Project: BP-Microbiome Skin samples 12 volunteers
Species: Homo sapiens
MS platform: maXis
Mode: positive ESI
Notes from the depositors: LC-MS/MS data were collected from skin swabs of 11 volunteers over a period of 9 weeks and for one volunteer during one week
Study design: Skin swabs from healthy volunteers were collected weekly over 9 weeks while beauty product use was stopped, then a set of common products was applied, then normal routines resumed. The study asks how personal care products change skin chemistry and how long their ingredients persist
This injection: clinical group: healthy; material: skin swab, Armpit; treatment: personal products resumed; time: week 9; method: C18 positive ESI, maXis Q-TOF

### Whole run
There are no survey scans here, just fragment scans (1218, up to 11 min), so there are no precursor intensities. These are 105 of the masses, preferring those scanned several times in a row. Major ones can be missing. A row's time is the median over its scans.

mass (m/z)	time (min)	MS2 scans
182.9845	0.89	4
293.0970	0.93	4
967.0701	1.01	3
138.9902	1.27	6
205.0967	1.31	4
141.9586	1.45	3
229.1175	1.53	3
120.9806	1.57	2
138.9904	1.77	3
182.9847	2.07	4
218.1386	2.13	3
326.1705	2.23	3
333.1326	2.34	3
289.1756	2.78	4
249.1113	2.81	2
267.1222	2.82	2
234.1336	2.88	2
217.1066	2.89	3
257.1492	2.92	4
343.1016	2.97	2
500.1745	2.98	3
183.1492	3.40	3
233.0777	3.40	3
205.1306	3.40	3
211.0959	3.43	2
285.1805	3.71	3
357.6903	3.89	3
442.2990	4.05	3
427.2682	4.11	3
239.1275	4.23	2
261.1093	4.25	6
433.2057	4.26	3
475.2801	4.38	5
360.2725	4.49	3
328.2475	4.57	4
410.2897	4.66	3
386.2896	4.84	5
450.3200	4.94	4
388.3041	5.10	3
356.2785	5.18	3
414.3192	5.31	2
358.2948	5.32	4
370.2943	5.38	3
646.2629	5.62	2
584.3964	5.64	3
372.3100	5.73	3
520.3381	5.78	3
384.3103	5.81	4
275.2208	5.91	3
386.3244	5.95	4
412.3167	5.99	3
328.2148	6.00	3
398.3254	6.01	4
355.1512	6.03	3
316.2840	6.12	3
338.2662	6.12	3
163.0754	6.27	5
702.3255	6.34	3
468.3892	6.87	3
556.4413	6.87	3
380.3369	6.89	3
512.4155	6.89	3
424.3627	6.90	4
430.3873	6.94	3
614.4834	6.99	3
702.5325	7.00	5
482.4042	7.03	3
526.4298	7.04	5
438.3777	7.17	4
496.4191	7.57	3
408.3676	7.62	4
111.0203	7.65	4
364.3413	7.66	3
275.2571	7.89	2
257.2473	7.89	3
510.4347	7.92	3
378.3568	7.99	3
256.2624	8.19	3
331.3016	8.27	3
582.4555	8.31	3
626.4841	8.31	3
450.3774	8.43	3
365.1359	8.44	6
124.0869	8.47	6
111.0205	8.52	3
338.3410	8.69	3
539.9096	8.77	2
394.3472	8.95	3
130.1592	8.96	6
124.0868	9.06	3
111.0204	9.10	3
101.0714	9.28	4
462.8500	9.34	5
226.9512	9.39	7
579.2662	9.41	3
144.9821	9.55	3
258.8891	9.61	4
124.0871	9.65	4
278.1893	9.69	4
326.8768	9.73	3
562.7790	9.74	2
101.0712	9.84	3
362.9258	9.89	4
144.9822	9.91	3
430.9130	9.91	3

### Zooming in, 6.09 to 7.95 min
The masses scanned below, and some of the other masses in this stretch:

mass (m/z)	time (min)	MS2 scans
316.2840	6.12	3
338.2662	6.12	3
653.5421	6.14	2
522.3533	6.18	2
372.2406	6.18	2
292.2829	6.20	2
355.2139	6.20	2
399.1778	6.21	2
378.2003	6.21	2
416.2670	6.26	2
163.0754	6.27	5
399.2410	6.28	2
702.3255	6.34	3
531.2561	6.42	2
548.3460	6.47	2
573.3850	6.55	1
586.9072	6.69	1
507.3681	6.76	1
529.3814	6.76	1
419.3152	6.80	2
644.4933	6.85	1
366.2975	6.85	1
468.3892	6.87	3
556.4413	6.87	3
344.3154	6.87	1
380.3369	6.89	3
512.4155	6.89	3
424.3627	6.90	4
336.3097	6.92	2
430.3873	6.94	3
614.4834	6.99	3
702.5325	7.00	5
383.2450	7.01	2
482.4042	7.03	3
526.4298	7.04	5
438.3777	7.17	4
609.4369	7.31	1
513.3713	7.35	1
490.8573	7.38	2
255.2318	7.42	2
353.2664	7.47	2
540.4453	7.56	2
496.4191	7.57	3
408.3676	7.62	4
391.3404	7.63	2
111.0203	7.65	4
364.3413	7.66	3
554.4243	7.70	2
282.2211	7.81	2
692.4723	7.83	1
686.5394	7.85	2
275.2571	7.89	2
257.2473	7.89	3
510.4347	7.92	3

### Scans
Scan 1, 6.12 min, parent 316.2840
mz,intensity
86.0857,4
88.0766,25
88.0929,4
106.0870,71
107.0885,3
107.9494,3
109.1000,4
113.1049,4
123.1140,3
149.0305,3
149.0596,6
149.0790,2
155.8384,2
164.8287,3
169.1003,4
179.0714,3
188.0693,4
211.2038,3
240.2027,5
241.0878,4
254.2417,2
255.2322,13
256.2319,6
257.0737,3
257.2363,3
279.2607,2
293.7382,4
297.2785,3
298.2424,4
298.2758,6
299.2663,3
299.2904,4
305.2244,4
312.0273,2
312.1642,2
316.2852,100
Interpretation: C18H38NO3+; most likely C18H37NO3 as [M+H]+. No structure assigned.
Assigned peaks: 88.0766 C4H10NO+; 106.0870 C4H12NO2+; 109.1000 C8H13+; 211.2038 C14H27O+; 255.2322 C16H31O2+; 298.2758 C18H36NO2+; 316.2852 precursor
Possible structures for C18H37NO3 [M+H]+ (probability): N,N-bis(2-hydroxyethyl)tetradecanamide, CCCCCCCCCCCCCC(=O)N(CCO)CCO (48%); something else (52%)

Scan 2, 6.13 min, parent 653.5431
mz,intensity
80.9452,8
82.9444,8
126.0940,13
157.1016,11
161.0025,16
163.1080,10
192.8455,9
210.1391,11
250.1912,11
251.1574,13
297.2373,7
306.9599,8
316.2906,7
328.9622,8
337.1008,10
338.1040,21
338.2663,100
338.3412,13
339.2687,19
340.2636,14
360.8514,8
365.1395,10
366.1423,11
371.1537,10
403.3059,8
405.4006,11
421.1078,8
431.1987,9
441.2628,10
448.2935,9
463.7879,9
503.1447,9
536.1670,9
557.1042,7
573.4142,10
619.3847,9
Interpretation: Comes out with scan 1, and together they fit one molecule, C18H37NO3, as [M+H]+ there and [2M+Na]+ here. That would make the ion C36H74N2NaO6+.
Assigned peaks: 157.1016 C12H13+; 297.2373 C16H34NaO3+; 338.3412 C22H44NO+; 403.3059 C22H43O6+

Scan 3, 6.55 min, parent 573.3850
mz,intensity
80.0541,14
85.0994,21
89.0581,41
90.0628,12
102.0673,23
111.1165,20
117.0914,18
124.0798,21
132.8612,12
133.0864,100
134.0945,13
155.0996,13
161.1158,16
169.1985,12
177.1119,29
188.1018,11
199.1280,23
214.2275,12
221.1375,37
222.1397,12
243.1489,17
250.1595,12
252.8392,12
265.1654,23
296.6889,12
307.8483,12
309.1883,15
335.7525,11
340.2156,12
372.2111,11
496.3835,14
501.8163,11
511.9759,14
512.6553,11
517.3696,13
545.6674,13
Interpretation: Small ions: 111.1165 C8H15+, 89.0581 C4H9O2+. Often a marker: 89.0581 (polyethylene glycol unit); isomers are possible.

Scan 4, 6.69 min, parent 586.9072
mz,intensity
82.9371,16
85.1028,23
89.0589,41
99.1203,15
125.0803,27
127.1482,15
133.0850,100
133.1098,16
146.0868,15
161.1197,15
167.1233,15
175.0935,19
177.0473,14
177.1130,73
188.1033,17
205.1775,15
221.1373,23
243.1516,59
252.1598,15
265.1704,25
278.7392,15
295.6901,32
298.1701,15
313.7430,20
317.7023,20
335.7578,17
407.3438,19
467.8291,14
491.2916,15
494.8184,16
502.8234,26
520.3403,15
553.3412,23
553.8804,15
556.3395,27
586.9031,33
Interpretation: Small ions: 127.1482 C9H19+, 89.0589 C4H9O2+. Often a marker: 89.0589 (polyethylene glycol unit); isomers are possible.

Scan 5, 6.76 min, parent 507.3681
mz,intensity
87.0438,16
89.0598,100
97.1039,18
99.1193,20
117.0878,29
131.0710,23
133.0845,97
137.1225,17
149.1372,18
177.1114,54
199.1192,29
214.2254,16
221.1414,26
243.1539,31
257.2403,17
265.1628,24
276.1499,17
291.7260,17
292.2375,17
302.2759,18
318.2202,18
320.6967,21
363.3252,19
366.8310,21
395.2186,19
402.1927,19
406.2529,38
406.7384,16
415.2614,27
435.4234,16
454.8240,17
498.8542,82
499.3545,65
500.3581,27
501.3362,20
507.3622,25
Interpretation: Small ions: 89.0598 C4H9O2+, 87.0438 C4H7O2+. Often a marker: 89.0598 (polyethylene glycol unit); isomers are possible.

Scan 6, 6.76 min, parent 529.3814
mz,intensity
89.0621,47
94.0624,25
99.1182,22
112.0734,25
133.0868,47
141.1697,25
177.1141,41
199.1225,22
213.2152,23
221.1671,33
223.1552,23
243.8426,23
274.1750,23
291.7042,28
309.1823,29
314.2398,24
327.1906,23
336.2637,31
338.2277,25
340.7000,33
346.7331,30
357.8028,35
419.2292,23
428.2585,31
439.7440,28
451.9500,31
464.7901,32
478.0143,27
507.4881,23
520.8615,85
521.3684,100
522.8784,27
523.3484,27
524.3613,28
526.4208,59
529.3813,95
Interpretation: Small ions: 99.1182 C7H15+.

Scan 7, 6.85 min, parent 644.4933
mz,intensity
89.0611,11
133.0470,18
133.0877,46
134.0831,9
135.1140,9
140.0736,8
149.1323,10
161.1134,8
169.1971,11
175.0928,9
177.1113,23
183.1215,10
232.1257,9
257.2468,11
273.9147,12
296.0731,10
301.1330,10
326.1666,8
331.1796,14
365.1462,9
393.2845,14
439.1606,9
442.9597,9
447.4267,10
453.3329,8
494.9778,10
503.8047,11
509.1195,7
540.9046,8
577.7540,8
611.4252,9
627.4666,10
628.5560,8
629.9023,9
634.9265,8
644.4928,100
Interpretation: Best ion formula, uncertain: C32H70NO11+.

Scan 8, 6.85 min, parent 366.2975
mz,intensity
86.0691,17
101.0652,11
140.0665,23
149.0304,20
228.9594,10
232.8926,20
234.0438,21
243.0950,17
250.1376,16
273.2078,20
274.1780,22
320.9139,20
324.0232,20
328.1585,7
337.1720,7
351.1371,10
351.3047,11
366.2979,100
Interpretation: Best ion formula, uncertain: C20H41NNaO3+. This ion alone may not settle the call. Much of the strong signal is not assigned to this ion.

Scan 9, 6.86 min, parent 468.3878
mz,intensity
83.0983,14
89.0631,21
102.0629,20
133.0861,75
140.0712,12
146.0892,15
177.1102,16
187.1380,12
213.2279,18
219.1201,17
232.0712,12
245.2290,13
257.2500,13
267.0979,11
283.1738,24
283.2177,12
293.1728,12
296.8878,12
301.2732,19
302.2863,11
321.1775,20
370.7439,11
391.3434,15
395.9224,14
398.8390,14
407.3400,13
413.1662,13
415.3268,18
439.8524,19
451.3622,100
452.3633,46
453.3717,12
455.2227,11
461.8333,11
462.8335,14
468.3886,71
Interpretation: Best ion formula, uncertain: C24H54NO7+. A better scan would help confirm this. Much of the strong signal is not assigned to this ion.

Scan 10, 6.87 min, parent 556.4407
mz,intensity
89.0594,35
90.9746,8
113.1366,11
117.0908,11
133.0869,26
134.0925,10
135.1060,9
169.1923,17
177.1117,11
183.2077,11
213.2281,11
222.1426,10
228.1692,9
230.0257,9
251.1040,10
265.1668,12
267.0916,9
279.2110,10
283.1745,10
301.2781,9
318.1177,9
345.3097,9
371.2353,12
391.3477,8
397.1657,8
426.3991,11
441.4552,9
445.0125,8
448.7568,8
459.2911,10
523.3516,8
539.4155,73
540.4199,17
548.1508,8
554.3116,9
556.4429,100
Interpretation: C28H62NO9+; most likely C28H58O9 as [M+NH4]+. No structure assigned.

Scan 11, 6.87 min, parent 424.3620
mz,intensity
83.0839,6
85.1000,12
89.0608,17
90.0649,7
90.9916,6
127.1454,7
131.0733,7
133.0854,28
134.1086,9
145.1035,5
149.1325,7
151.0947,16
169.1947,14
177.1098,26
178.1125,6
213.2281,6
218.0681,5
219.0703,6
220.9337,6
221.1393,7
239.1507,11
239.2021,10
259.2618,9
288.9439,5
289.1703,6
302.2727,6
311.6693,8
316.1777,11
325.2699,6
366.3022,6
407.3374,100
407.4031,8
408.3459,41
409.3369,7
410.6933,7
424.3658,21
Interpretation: Likely Laureth-5, CCCCCCCCCCCCOCCOCCOCCOCCOCCO or a close isomer (C22H46O6, [M+NH4]+).
Assigned peaks: 85.1000 C6H13+; 149.1325 C11H17+; 169.1947 C12H25+; 239.1507 C10H23O6+; 259.2618 C16H35O2+; 407.3374 C22H47O6+; 424.3658 precursor

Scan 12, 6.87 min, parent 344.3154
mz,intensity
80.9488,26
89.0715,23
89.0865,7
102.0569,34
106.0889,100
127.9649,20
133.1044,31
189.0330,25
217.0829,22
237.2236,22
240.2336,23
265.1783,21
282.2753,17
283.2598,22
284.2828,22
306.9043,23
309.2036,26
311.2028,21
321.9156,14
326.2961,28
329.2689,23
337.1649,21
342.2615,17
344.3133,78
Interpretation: Best ion formula, uncertain: C20H42NO3+. Much of the strong signal is not assigned to this ion.

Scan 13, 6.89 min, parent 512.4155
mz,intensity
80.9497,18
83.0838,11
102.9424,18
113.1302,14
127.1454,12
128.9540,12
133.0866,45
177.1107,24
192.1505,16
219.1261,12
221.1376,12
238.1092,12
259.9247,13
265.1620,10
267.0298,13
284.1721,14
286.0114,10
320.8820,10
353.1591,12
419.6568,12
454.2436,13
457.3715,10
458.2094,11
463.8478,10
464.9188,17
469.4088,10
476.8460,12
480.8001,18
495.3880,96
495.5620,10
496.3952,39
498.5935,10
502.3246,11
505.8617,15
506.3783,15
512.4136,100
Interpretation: Best ion formula, uncertain: C26H58NO8+. A better scan would help confirm this.

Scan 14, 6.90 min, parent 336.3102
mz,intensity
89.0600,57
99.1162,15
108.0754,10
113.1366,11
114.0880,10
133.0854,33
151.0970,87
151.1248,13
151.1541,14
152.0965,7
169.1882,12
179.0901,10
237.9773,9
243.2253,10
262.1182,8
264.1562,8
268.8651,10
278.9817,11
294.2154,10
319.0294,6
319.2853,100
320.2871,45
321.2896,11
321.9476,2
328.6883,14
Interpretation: [M+NH4]+ of C18H38O4; a weak lead is Triethylene Glycol Monododecyl Ether, CCCCCCCCCCCCOCCOCCOCCO or something close to it. A better scan would help confirm this.
Assigned peaks: 99.1162 C7H15+; 151.0970 C6H15O4+; 319.2853 C18H39O4+

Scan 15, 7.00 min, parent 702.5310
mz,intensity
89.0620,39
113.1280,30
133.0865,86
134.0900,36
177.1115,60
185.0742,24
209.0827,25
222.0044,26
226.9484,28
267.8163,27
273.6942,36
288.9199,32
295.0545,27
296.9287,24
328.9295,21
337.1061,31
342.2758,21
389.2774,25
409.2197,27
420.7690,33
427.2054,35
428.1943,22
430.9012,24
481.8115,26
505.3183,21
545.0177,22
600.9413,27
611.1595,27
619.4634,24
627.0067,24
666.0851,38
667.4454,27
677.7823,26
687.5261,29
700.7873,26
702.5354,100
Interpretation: Best ion formula, uncertain: C35H76NO12+. A better scan would help confirm this. Much of the strong signal is not assigned to this ion.

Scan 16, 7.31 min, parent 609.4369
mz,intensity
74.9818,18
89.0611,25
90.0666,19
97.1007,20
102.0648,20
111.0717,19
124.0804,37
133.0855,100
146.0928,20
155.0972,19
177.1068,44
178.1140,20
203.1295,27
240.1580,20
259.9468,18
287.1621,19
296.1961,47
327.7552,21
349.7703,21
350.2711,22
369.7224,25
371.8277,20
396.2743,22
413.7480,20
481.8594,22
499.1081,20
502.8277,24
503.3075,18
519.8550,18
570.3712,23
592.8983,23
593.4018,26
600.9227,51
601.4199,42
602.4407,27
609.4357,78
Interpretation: Small ions: 102.0648 C3H8N3O+, 97.1007 C7H13+, 89.0611 C4H9O2+. Often a marker: 89.0611 (polyethylene glycol unit); isomers are possible.

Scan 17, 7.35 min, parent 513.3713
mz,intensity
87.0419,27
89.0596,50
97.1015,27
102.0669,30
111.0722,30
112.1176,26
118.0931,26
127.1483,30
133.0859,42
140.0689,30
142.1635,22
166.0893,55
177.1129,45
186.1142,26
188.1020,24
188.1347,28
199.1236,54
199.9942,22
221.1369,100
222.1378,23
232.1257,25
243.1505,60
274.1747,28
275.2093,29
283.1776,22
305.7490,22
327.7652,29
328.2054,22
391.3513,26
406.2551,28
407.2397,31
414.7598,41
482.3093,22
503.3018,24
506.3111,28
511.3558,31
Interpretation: Small ions: 127.1483 C9H19+, 97.1015 C7H13+, 89.0596 C4H9O2+. Often a marker: 89.0596 (polyethylene glycol unit); isomers are possible.

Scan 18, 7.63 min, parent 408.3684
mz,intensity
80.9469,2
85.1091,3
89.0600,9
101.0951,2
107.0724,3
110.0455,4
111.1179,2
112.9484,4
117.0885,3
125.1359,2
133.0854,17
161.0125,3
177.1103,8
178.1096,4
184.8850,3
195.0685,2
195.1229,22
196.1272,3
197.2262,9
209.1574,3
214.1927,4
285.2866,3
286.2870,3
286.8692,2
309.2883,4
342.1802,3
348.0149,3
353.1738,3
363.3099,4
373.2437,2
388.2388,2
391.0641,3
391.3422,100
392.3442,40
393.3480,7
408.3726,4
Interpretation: C22H50NO5+; most likely C22H46O5 as [M+NH4]+. No structure assigned.
Assigned peaks: 195.1229 C8H19O5+; 197.2262 C14H29+; 363.3099 C20H43O5+; 391.3422 C22H47O5+; 408.3726 precursor
Possible structures for C22H46O5 [M+NH4]+ (probability): 2-[2-[2-(2-tetradecoxyethoxy)ethoxy]ethoxy]ethanol, CCCCCCCCCCCCCCOCCOCCOCCOCCO (45%); CCCCCCCCCCC(C)CCOCCOCCOCCOCCO (in silico) (3%); something else (52%)

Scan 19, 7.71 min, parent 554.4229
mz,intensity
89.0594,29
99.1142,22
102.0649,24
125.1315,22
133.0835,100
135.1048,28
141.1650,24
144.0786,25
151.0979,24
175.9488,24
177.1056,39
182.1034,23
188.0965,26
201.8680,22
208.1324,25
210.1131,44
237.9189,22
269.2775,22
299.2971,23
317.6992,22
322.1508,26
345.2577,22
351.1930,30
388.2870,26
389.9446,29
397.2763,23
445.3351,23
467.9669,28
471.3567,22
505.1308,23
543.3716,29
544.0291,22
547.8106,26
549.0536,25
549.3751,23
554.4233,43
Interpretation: Small ions: 141.1650 C10H21+, 125.1315 C9H17+, 102.0649 C3H8N3O+, 89.0594 C4H9O2+. Often a marker: 89.0594 (polyethylene glycol unit); isomers are possible.

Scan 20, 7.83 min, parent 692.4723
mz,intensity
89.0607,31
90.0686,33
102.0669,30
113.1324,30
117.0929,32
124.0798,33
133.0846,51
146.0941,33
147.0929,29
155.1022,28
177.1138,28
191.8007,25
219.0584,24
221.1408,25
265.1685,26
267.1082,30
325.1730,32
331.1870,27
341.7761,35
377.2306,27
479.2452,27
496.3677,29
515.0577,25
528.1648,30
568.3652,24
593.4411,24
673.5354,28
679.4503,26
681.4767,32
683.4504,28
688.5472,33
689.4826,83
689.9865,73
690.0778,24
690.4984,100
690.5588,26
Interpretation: Small ions: 113.1324 C8H17+, 89.0607 C4H9O2+. Often a marker: 89.0607 (polyethylene glycol unit); isomers are possible.

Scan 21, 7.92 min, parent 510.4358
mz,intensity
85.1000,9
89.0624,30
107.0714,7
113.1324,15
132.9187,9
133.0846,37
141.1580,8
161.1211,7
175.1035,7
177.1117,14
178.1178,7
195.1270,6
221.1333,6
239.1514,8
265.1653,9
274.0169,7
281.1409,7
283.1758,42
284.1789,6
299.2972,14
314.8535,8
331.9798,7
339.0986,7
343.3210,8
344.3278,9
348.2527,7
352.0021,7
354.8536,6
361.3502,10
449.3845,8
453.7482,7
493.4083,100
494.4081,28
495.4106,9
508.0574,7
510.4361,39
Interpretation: Composition C27H60NO7+; not identified further.
Assigned peaks: 85.1000 C6H13+; 107.0714 C4H11O3+; 113.1324 C8H17+; 265.1653 C12H25O6+; 283.1758 C12H27O7+; 449.3845 C25H53O6+; 493.4083 C27H57O7+; 494.4081 C26H56NO7+; 510.4361 precursor

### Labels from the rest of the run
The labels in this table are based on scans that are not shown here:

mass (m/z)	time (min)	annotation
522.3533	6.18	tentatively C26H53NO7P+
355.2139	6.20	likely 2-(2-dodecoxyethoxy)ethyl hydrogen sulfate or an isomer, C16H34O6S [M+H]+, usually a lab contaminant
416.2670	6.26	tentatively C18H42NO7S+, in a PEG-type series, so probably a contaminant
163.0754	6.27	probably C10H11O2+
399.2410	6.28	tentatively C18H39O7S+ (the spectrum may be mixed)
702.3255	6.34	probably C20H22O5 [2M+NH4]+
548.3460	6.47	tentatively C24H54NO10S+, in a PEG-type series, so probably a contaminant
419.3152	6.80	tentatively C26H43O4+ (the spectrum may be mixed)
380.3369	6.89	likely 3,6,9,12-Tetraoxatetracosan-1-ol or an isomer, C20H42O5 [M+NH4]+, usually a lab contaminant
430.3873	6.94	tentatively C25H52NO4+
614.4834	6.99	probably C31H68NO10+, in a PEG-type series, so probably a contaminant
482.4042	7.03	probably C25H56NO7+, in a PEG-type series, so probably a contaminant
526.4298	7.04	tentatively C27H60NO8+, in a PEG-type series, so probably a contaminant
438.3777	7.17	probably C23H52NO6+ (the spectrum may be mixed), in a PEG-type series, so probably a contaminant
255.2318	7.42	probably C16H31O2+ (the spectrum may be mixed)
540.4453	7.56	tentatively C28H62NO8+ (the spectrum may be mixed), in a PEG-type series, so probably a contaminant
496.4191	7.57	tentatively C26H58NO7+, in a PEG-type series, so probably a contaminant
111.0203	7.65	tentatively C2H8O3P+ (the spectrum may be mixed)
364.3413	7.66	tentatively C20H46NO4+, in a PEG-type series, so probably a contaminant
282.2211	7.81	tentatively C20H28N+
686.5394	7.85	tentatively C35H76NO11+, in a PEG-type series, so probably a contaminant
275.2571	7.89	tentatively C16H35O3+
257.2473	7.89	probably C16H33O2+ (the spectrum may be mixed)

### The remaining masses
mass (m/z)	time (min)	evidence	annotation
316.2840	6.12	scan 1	probably C18H37NO3 [M+H]+
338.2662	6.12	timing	probably [M+Na]+ of the molecule that gives 316.2840 (C18H37NO3)
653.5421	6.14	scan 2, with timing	probably [2M+Na]+ of the molecule that gives 316.2840 (C18H37NO3)
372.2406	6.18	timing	probably [M+NH4]+ of the molecule that gives 355.2139 (likely 2-(2-dodecoxyethoxy)ethyl hydrogen sulfate or an isomer), usually a lab contaminant
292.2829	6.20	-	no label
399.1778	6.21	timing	probably [M+2Na-H]+ of the molecule that gives 355.2139 (likely 2-(2-dodecoxyethoxy)ethyl hydrogen sulfate or an isomer), usually a lab contaminant
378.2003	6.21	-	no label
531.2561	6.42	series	probably a PEG-type polymer or detergent, one of a series 44.026 Da apart in neutral mass
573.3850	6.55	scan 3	no label
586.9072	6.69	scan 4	no label
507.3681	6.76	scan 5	no label
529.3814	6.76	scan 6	no label
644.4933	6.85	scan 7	tentatively C32H70NO11+, in a PEG-type series, so probably a contaminant
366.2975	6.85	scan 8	tentatively C20H41NNaO3+ (the spectrum may be mixed)
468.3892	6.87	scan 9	tentatively C24H54NO7+ (the spectrum may be mixed), in a PEG-type series, so probably a contaminant
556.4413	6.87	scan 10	probably C28H58O9 [M+NH4]+, in a PEG-type series, so probably a contaminant
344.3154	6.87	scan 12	tentatively C20H42NO3+ (the spectrum may be mixed)
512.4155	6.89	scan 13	tentatively C26H58NO8+, in a PEG-type series, so probably a contaminant
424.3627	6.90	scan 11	likely Laureth-5 or an isomer, C22H46O6 [M+NH4]+, usually a lab contaminant
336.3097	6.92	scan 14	tentatively Triethylene Glycol Monododecyl Ether or an isomer, C18H38O4 [M+NH4]+, usually a lab contaminant
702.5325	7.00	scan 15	tentatively C35H76NO12+ (the spectrum may be mixed), in a PEG-type series, so probably a contaminant
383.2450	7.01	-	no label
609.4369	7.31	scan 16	no label
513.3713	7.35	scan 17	no label
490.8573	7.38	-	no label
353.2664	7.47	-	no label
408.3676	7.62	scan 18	probably C22H46O5 [M+NH4]+, in a PEG-type series, so probably a contaminant
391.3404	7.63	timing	probably [M+H]+ of the molecule that gives 408.3676 (C22H46O5), in a PEG-type series, so probably a contaminant
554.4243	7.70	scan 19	no label
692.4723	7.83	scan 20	no label
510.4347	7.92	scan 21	C27H60NO7+, in a PEG-type series, so probably a contaminant

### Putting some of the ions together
- At 6.12 min, 3 masses probably come from one molecule, C18H37NO3: 316.2840 [M+H]+, 338.2662 [M+Na]+ and 653.5421 [2M+Na]+.
- At 6.20 min, 3 masses probably come from one molecule, likely 2-(2-dodecoxyethoxy)ethyl hydrogen sulfate or an isomer (C16H34O6S), usually a lab contaminant: 355.2139 [M+H]+, 372.2406 [M+NH4]+ and 399.1778 [M+2Na-H]+.
- At 7.62 min, 2 masses probably come from one molecule, C22H46O5, in a PEG-type series, so probably a contaminant: 408.3676 [M+NH4]+ and 391.3404 [M+H]+.